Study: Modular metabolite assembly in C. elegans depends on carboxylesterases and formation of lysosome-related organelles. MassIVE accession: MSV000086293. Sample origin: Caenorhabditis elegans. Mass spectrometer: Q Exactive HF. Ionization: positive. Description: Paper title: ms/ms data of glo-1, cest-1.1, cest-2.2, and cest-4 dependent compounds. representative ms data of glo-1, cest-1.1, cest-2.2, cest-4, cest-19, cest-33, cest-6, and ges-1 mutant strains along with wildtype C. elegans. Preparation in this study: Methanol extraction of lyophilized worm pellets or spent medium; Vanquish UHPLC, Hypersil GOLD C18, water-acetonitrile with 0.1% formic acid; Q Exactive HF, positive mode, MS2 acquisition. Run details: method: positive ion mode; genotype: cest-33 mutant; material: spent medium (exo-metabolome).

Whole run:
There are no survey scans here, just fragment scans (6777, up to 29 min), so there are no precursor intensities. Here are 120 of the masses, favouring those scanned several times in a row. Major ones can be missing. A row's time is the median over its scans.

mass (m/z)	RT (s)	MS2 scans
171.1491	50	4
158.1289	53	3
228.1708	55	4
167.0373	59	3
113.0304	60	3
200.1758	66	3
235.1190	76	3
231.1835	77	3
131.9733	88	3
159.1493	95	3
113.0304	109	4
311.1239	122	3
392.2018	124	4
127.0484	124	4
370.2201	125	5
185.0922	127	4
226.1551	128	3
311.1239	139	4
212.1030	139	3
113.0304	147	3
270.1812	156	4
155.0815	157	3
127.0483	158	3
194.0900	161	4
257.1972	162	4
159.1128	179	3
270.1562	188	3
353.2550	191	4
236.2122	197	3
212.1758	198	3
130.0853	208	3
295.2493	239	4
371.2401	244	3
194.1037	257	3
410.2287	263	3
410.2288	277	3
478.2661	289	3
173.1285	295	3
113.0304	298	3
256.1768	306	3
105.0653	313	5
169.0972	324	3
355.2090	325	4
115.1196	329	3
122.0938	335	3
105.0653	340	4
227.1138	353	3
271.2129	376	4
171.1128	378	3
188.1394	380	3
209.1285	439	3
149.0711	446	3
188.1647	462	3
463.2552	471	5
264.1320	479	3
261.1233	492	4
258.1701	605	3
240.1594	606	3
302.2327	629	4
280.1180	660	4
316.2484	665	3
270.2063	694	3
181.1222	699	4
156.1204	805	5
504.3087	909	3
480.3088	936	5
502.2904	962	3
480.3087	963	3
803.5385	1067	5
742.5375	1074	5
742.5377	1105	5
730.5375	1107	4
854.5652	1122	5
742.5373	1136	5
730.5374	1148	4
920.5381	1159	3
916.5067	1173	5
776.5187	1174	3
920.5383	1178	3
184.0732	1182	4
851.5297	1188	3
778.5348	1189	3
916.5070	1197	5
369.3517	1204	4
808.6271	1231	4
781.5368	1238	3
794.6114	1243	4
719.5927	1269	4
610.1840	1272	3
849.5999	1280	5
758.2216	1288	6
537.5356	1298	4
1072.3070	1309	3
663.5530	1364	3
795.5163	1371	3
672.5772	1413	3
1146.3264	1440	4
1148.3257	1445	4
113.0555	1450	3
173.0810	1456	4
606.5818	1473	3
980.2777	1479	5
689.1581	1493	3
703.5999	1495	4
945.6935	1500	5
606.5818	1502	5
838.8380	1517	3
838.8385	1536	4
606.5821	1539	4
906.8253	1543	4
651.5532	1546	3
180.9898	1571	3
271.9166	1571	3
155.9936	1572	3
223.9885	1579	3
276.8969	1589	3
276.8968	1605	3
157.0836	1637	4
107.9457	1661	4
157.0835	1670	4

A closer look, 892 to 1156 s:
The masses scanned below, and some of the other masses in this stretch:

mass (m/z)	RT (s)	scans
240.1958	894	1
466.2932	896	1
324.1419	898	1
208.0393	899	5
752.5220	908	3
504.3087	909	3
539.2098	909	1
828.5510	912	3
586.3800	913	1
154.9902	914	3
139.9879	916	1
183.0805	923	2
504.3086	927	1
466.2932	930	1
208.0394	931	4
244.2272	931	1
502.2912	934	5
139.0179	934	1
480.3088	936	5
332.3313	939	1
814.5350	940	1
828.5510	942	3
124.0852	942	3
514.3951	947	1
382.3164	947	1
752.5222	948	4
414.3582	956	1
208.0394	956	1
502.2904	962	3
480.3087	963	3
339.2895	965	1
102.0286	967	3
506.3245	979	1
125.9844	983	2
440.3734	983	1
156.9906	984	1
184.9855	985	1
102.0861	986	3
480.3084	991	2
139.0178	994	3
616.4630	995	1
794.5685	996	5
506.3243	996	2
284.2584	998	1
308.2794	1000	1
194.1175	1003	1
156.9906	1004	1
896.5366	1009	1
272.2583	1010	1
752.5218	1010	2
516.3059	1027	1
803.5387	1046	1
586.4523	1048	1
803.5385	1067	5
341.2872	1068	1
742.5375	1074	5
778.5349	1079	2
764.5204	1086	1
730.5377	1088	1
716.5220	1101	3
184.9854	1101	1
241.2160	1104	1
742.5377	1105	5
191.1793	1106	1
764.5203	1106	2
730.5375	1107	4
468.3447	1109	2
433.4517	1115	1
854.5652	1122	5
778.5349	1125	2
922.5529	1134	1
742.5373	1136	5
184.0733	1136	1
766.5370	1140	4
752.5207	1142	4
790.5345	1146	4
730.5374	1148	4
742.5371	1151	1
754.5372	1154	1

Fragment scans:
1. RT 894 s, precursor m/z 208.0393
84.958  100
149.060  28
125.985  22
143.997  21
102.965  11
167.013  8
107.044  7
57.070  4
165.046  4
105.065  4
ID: Likely inorganic or metal-containing ion. (p = 0.80)

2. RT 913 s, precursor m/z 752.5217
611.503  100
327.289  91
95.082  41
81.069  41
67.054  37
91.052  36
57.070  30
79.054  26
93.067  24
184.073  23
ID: Ion formula probably C42H75NO8P+.

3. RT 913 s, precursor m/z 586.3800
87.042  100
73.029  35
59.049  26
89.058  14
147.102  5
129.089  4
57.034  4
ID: Ion formula probably C27H56NO12+. This spectrum alone may not be enough to confirm it. Some main peaks are unassigned, so the spectrum may be mixed.

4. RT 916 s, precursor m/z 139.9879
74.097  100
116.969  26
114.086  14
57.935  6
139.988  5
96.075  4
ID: Likely inorganic or metal-containing ion. A better scan would help confirm this. (p = 0.78)

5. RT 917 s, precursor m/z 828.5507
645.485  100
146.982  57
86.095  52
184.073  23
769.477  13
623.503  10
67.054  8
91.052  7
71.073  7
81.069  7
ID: Ion C46H80NNaO8P+, likely [M+Na]+ of C46H80NO8P; structure open. (p = 0.83). Class: Glycerophospholipids.
Annotated peaks: 67.054: C5H7+; 81.069: C6H9+; 86.095: C5H12N+; 146.982: C2H5NaO4P+; 645.485: C43H65O4+; 769.477: C43H71NaO8P+

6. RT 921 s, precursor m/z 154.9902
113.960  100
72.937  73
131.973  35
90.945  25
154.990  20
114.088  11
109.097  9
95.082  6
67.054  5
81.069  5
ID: Likely inorganic or metal-containing ion. (p = 0.80)

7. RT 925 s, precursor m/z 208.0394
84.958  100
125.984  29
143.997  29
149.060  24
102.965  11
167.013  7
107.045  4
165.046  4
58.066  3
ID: Likely inorganic or metal-containing ion. (p = 0.80)

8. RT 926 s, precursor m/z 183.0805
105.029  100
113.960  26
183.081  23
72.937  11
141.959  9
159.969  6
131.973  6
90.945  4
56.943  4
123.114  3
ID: Composition C13H11O+; not identified further. Some main peaks are unassigned, so the spectrum may be mixed.

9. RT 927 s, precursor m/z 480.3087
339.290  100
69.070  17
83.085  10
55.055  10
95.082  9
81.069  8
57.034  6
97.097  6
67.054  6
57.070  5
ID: [M+H]+ of LPE 18:1, C23H46NO7P (rule-based lipid annotation).
Annotated peaks: 55.055: C4H7+; 57.034: C3H5O+; 57.070: C4H9+; 67.054: C5H7+; 69.070: C5H9+; 81.069: C6H9+; 83.085: C6H11+

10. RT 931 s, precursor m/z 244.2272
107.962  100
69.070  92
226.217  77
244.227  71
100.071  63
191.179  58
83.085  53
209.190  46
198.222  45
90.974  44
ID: Composition C14H30NO2+; not identified further. (p = 0.99).
Annotated peaks: 69.070: C5H9+; 83.085: C6H11+; 191.179: C14H23+; 198.222: C13H28N+; 209.190: C14H25O+; 226.217: C14H28NO+; 244.227: precursor

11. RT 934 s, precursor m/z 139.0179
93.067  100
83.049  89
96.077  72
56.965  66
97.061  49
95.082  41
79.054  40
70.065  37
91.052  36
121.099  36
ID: Likely inorganic or metal-containing ion. A better scan would help confirm this. (p = 0.78)

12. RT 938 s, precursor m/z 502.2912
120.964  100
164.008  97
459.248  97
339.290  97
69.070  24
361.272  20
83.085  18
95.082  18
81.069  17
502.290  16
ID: Elutes with scan 9, and together they fit one molecule, C23H46NO7P, as [M+H]+ there and [M+Na]+ here. That would make the ion C23H46NNaO7P+.

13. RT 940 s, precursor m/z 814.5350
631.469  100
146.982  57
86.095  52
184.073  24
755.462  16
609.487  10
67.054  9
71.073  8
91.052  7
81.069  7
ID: Ion C45H78NNaO8P+, likely [M+Na]+ of C45H78NO8P; structure open. (p = 0.88). Class: Glycerophospholipids.
Annotated peaks: 67.054: C5H7+; 81.069: C6H9+; 86.095: C5H12N+; 146.982: C2H5NaO4P+; 631.469: C42H63O4+

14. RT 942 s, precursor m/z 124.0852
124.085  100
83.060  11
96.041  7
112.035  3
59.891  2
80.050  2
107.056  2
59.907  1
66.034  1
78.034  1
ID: Low-mass fragments fit 83.060 C4H7N2+, 80.050 C5H6N+, 78.034 C5H4N+.

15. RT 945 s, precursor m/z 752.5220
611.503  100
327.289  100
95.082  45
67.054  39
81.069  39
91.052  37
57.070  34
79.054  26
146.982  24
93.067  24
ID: Ion formula probably C42H75NO8P+. (p = 0.89). Class: Glycerophospholipids.
Annotated peaks: 57.070: C4H9+; 67.054: C5H7+; 79.054: C6H7+; 81.069: C6H9+

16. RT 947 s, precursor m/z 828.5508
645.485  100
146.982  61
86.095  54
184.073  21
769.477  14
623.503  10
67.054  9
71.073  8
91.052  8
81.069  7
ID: Ion C46H80NNaO8P+, likely [M+Na]+ of C46H80NO8P; structure open. (p = 0.83). Class: Glycerophospholipids.
Annotated peaks: 67.054: C5H7+; 81.069: C6H9+; 86.095: C5H12N+; 146.982: C2H5NaO4P+; 623.503: C44H65NO+•; 645.485: C43H65O4+; 769.477: C43H71NaO8P+

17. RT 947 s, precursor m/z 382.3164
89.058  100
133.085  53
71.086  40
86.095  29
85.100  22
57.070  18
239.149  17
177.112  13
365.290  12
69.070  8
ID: Composition C19H44NO6+; not identified further. (p = 1.00). Class: Organooxygen compounds.
Annotated peaks: 57.070: C4H9+; 69.070: C5H9+; 71.086: C5H11+; 85.100: C6H13+; 133.085: C6H13O3+; 177.112: C8H17O4+; 239.149: C10H23O6+

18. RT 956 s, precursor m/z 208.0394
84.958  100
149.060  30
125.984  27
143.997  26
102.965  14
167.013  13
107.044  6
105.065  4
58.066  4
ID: Likely inorganic or metal-containing ion. (p = 0.80)

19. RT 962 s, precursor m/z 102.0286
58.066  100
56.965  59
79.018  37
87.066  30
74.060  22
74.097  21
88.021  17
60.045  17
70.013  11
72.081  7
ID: Unassigned.

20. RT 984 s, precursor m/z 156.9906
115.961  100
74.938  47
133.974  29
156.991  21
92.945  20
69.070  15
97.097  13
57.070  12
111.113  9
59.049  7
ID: Likely inorganic or metal-containing ion. (p = 0.80)

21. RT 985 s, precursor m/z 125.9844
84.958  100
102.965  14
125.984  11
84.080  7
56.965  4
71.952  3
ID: Reads as calcium adduct ion (CaC3H4NO2+). (p = 0.89)

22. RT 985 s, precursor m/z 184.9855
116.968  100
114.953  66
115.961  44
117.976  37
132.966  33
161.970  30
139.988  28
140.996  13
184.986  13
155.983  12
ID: Likely inorganic or metal-containing ion. (p = 0.80)

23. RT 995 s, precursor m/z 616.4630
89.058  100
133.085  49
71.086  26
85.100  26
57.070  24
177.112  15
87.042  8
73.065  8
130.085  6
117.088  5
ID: Ion C30H66NO11+, likely [M+NH4]+ of C30H62O11; structure open. (p = 0.99). Class: Organooxygen compounds.
Candidates for C30H62O11 [M+NH4]+, with the chance of each: 46% CCCCCCCCCCOCCOCCOCCOCCOCCOCCOCCOCCOCCOCCO; 54% other
Annotated peaks: 57.070: C4H9+; 71.086: C5H11+; 73.065: C4H9O+; 85.100: C6H13+; 133.085: C6H13O3+; 177.112: C8H17O4+

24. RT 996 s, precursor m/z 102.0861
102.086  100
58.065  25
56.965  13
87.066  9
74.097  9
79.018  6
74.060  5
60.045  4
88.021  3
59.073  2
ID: Not annotated.

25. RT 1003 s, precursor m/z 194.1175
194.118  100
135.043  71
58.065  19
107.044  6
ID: Tentatively (4-carboxyphenyl)methyl-trimethylazanium, C[N+](C)(C)Cc1ccc(C(=O)O)cc1 (C11H16NO2, [M]+). (p = 0.58).
Candidates for C11H16NO2 [M]+, with the chance of each: 58% (4-carboxyphenyl)methyl-trimethylazanium, C[N+](C)(C)Cc1ccc(C(=O)O)cc1; 6% (3-carboxyphenyl)methyl-trimethylazanium, C[N+](C)(C)Cc1cccc(C(=O)O)c1; 36% other
Annotated peaks: 58.065: C3H8N+; 135.043: C8H7O2+; 194.118: precursor

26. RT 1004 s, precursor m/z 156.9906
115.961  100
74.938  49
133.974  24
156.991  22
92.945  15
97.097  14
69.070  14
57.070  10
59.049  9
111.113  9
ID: Likely inorganic or metal-containing ion. (p = 0.80)

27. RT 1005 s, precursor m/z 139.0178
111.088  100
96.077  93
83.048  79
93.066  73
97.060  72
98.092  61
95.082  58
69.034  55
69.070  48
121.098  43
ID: No confident match or formula.

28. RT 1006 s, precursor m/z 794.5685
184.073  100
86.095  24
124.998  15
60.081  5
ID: Ion formula probably C45H81NO8P+. (p = 0.62).
Annotated peaks: 60.081: C3H10N+; 86.095: C5H12N+; 184.073: C5H15NO4P+

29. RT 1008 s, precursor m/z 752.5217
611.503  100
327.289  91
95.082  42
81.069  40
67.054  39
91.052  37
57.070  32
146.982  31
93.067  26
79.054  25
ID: Ion formula probably C42H75NO8P+. (p = 0.89). Class: Glycerophospholipids.
Annotated peaks: 57.070: C4H9+; 67.054: C5H7+; 79.054: C6H7+; 81.069: C6H9+

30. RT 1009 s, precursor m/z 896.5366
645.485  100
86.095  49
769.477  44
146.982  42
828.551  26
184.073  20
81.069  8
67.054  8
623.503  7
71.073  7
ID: Low-mass fragments fit 81.069 C6H9+, 67.054 C5H7+.

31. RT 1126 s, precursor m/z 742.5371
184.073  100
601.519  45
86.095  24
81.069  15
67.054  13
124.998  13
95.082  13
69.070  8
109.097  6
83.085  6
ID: Composition C41H77NO8P+; not identified further. (p = 1.00). Class: Glycerophospholipids.
Annotated peaks: 67.054: C5H7+; 69.070: C5H9+; 81.069: C6H9+; 83.085: C6H11+; 86.095: C5H12N+; 184.073: C5H15NO4P+

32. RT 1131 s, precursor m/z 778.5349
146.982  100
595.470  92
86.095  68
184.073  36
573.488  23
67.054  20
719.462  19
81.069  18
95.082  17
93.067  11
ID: Composition C42H78NNaO8P+; not identified further. (p = 0.97). Class: Glycerophospholipids.
Annotated peaks: 67.054: C5H7+; 81.069: C6H9+; 86.095: C5H12N+; 146.982: C2H5NaO4P+; 595.470: C39H63O4+; 719.462: C39H69NaO8P+

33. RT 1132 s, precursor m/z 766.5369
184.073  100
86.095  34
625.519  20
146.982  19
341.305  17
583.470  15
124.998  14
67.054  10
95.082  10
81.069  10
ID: Composition C41H78NNaO8P+; not identified further. (p = 0.96). Class: Glycerophospholipids. Another ion of the same compound would help confirm this.
Annotated peaks: 67.054: C5H7+; 81.069: C6H9+; 86.095: C5H12N+; 146.982: C2H5NaO4P+; 583.470: C38H63O4+

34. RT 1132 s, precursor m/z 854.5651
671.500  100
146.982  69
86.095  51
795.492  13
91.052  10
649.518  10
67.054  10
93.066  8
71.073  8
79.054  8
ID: Ion C48H82NNaO8P+, likely [M+Na]+ of C48H82NO8P; structure open. (p = 0.93).
Annotated peaks: 67.054: C5H7+; 79.054: C6H7+; 86.095: C5H12N+; 146.982: C2H5NaO4P+; 649.518: C43H69O4+; 795.492: C45H73NaO8P+

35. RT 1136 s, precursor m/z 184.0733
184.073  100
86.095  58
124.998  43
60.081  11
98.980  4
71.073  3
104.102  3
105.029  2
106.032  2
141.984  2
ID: Composition C5H15NO4P+; not identified further. May be an in-source fragment. (p = 0.98).
Annotated peaks: 60.081: C3H10N+; 86.095: C5H12N+; 184.073: precursor

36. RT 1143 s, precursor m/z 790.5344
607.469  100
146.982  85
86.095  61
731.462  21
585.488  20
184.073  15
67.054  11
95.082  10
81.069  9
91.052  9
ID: Composition C43H78NNaO8P+; not identified further. (p = 0.93). Class: Glycerophospholipids.
Annotated peaks: 67.054: C5H7+; 81.069: C6H9+; 86.095: C5H12N+; 146.982: C2H5NaO4P+; 607.469: C40H63O4+; 731.462: C40H69NaO8P+

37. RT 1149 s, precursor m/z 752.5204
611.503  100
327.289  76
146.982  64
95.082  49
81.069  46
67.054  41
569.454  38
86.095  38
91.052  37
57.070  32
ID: Composition C40H76NNaO8P+; not identified further. (p = 0.98). Class: Glycerophospholipids. Another ion of the same compound would help confirm this.
Annotated peaks: 57.070: C4H9+; 67.054: C5H7+; 81.069: C6H9+; 86.095: C5H12N+; 146.982: C2H5NaO4P+; 569.454: C37H61O4+

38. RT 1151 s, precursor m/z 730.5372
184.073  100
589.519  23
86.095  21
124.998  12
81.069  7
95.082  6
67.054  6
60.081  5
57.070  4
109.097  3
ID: Composition C40H77NO8P+; not identified further. (p = 1.00).
Annotated peaks: 57.070: C4H9+; 60.081: C3H10N+; 67.054: C5H7+; 81.069: C6H9+; 86.095: C5H12N+; 184.073: C5H15NO4P+

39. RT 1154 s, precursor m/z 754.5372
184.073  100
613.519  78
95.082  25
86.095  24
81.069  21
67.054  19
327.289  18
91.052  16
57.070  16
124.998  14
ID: Composition C42H77NO8P+; not identified further. (p = 1.00).
Annotated peaks: 57.070: C4H9+; 67.054: C5H7+; 81.069: C6H9+; 86.095: C5H12N+; 184.073: C5H15NO4P+

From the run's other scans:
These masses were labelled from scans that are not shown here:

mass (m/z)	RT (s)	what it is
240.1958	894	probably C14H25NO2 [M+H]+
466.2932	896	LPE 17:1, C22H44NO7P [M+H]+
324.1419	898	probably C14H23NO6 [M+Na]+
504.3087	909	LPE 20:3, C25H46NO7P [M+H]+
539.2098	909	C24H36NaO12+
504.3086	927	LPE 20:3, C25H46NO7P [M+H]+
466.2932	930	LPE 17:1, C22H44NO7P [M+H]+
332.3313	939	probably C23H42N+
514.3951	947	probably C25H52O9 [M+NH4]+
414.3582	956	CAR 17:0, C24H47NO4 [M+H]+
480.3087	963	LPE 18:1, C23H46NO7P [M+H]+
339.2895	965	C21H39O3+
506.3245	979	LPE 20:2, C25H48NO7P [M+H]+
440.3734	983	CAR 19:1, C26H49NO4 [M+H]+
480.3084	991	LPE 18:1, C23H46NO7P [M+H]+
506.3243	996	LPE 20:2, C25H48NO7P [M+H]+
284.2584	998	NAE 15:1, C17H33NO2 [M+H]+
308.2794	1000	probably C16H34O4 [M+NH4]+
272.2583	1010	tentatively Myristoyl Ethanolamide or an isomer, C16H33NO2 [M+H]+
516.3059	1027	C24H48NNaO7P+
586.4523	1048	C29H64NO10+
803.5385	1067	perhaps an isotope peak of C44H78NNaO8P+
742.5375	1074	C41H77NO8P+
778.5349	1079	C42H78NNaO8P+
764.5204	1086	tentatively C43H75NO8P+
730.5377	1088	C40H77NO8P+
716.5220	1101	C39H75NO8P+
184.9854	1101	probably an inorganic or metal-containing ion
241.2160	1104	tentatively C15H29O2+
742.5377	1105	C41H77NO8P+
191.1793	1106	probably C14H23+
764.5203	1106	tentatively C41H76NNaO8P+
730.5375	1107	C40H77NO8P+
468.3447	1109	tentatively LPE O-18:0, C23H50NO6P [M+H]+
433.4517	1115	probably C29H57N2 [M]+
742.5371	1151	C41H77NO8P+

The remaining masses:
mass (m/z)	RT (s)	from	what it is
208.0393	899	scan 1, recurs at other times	probably an inorganic or metal-containing ion (perhaps background, or a peak's tail)
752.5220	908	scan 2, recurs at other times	tentatively C42H75NO8P+ (perhaps background, or a peak's tail)
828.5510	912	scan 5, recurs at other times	probably C46H80NO8P [M+Na]+ (perhaps background, or a peak's tail)
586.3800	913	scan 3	tentatively C27H56NO12+ (the spectrum may be mixed)
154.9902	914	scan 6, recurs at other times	probably an inorganic or metal-containing ion (perhaps background, or a peak's tail)
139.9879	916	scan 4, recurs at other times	probably an inorganic or metal-containing ion (perhaps background, or a peak's tail)
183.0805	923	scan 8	probably C13H11O+ (the spectrum may be mixed)
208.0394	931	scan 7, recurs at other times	probably an inorganic or metal-containing ion (perhaps background, or a peak's tail)
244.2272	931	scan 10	C14H30NO2+
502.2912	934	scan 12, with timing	probably [M+Na]+ of the molecule that gives 480.3088 (LPE 18:1)
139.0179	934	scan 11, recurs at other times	probably an inorganic or metal-containing ion (perhaps background, or a peak's tail)
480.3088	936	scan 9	LPE 18:1, C23H46NO7P [M+H]+
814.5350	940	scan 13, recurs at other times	probably C45H78NO8P [M+Na]+ (perhaps background, or a peak's tail)
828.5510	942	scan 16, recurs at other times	probably C46H80NO8P [M+Na]+ (perhaps background, or a peak's tail)
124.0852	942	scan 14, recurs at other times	unassigned (perhaps background, or a peak's tail)
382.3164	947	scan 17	C19H44NO6+
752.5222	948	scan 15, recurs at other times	tentatively C42H75NO8P+ (perhaps background, or a peak's tail)
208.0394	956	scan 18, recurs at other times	probably an inorganic or metal-containing ion (perhaps background, or a peak's tail)
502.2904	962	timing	probably [M+Na]+ of the molecule that gives 480.3087 (LPE 18:1)
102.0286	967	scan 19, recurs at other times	unassigned (perhaps background, or a peak's tail)
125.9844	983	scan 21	probably a calcium adduct ion
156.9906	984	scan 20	probably an inorganic or metal-containing ion
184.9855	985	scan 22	probably an inorganic or metal-containing ion
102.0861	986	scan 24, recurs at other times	unassigned (perhaps background, or a peak's tail)
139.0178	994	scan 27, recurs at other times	unassigned (perhaps background, or a peak's tail)
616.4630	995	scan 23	probably C30H62O11 [M+NH4]+
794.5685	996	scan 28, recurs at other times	tentatively C45H81NO8P+ (perhaps background, or a peak's tail)
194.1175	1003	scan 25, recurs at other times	tentatively (4-carboxyphenyl)methyl-trimethylazanium, C11H16NO2 [M]+, usually a lab contaminant (perhaps background, or a peak's tail)
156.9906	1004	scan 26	probably an inorganic or metal-containing ion
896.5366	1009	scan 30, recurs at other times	unassigned (perhaps background, or a peak's tail)
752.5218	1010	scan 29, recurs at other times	tentatively C42H75NO8P+ (perhaps background, or a peak's tail)
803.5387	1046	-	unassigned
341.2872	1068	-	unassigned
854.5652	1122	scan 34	probably C48H82NO8P [M+Na]+
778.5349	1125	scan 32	C42H78NNaO8P+
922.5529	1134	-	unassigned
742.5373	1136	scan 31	C41H77NO8P+
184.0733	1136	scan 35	probably C5H15NO4P+
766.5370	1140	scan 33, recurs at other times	probably C41H78NNaO8P+ (perhaps background, or a peak's tail)
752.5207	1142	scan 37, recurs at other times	probably C40H76NNaO8P+ (perhaps background, or a peak's tail)
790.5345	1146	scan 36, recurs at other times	C43H78NNaO8P+ (perhaps background, or a peak's tail)
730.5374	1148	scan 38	C40H77NO8P+
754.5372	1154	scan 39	C42H77NO8P+

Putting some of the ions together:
- At 936 s, 2 masses probably come from one molecule, LPE 18:1 (C23H46NO7P): 480.3088 [M+H]+ and 502.2912 [M+Na]+.
- At 963 s, 2 masses probably come from one molecule, LPE 18:1 (C23H46NO7P): 480.3087 [M+H]+ and 502.2904 [M+Na]+.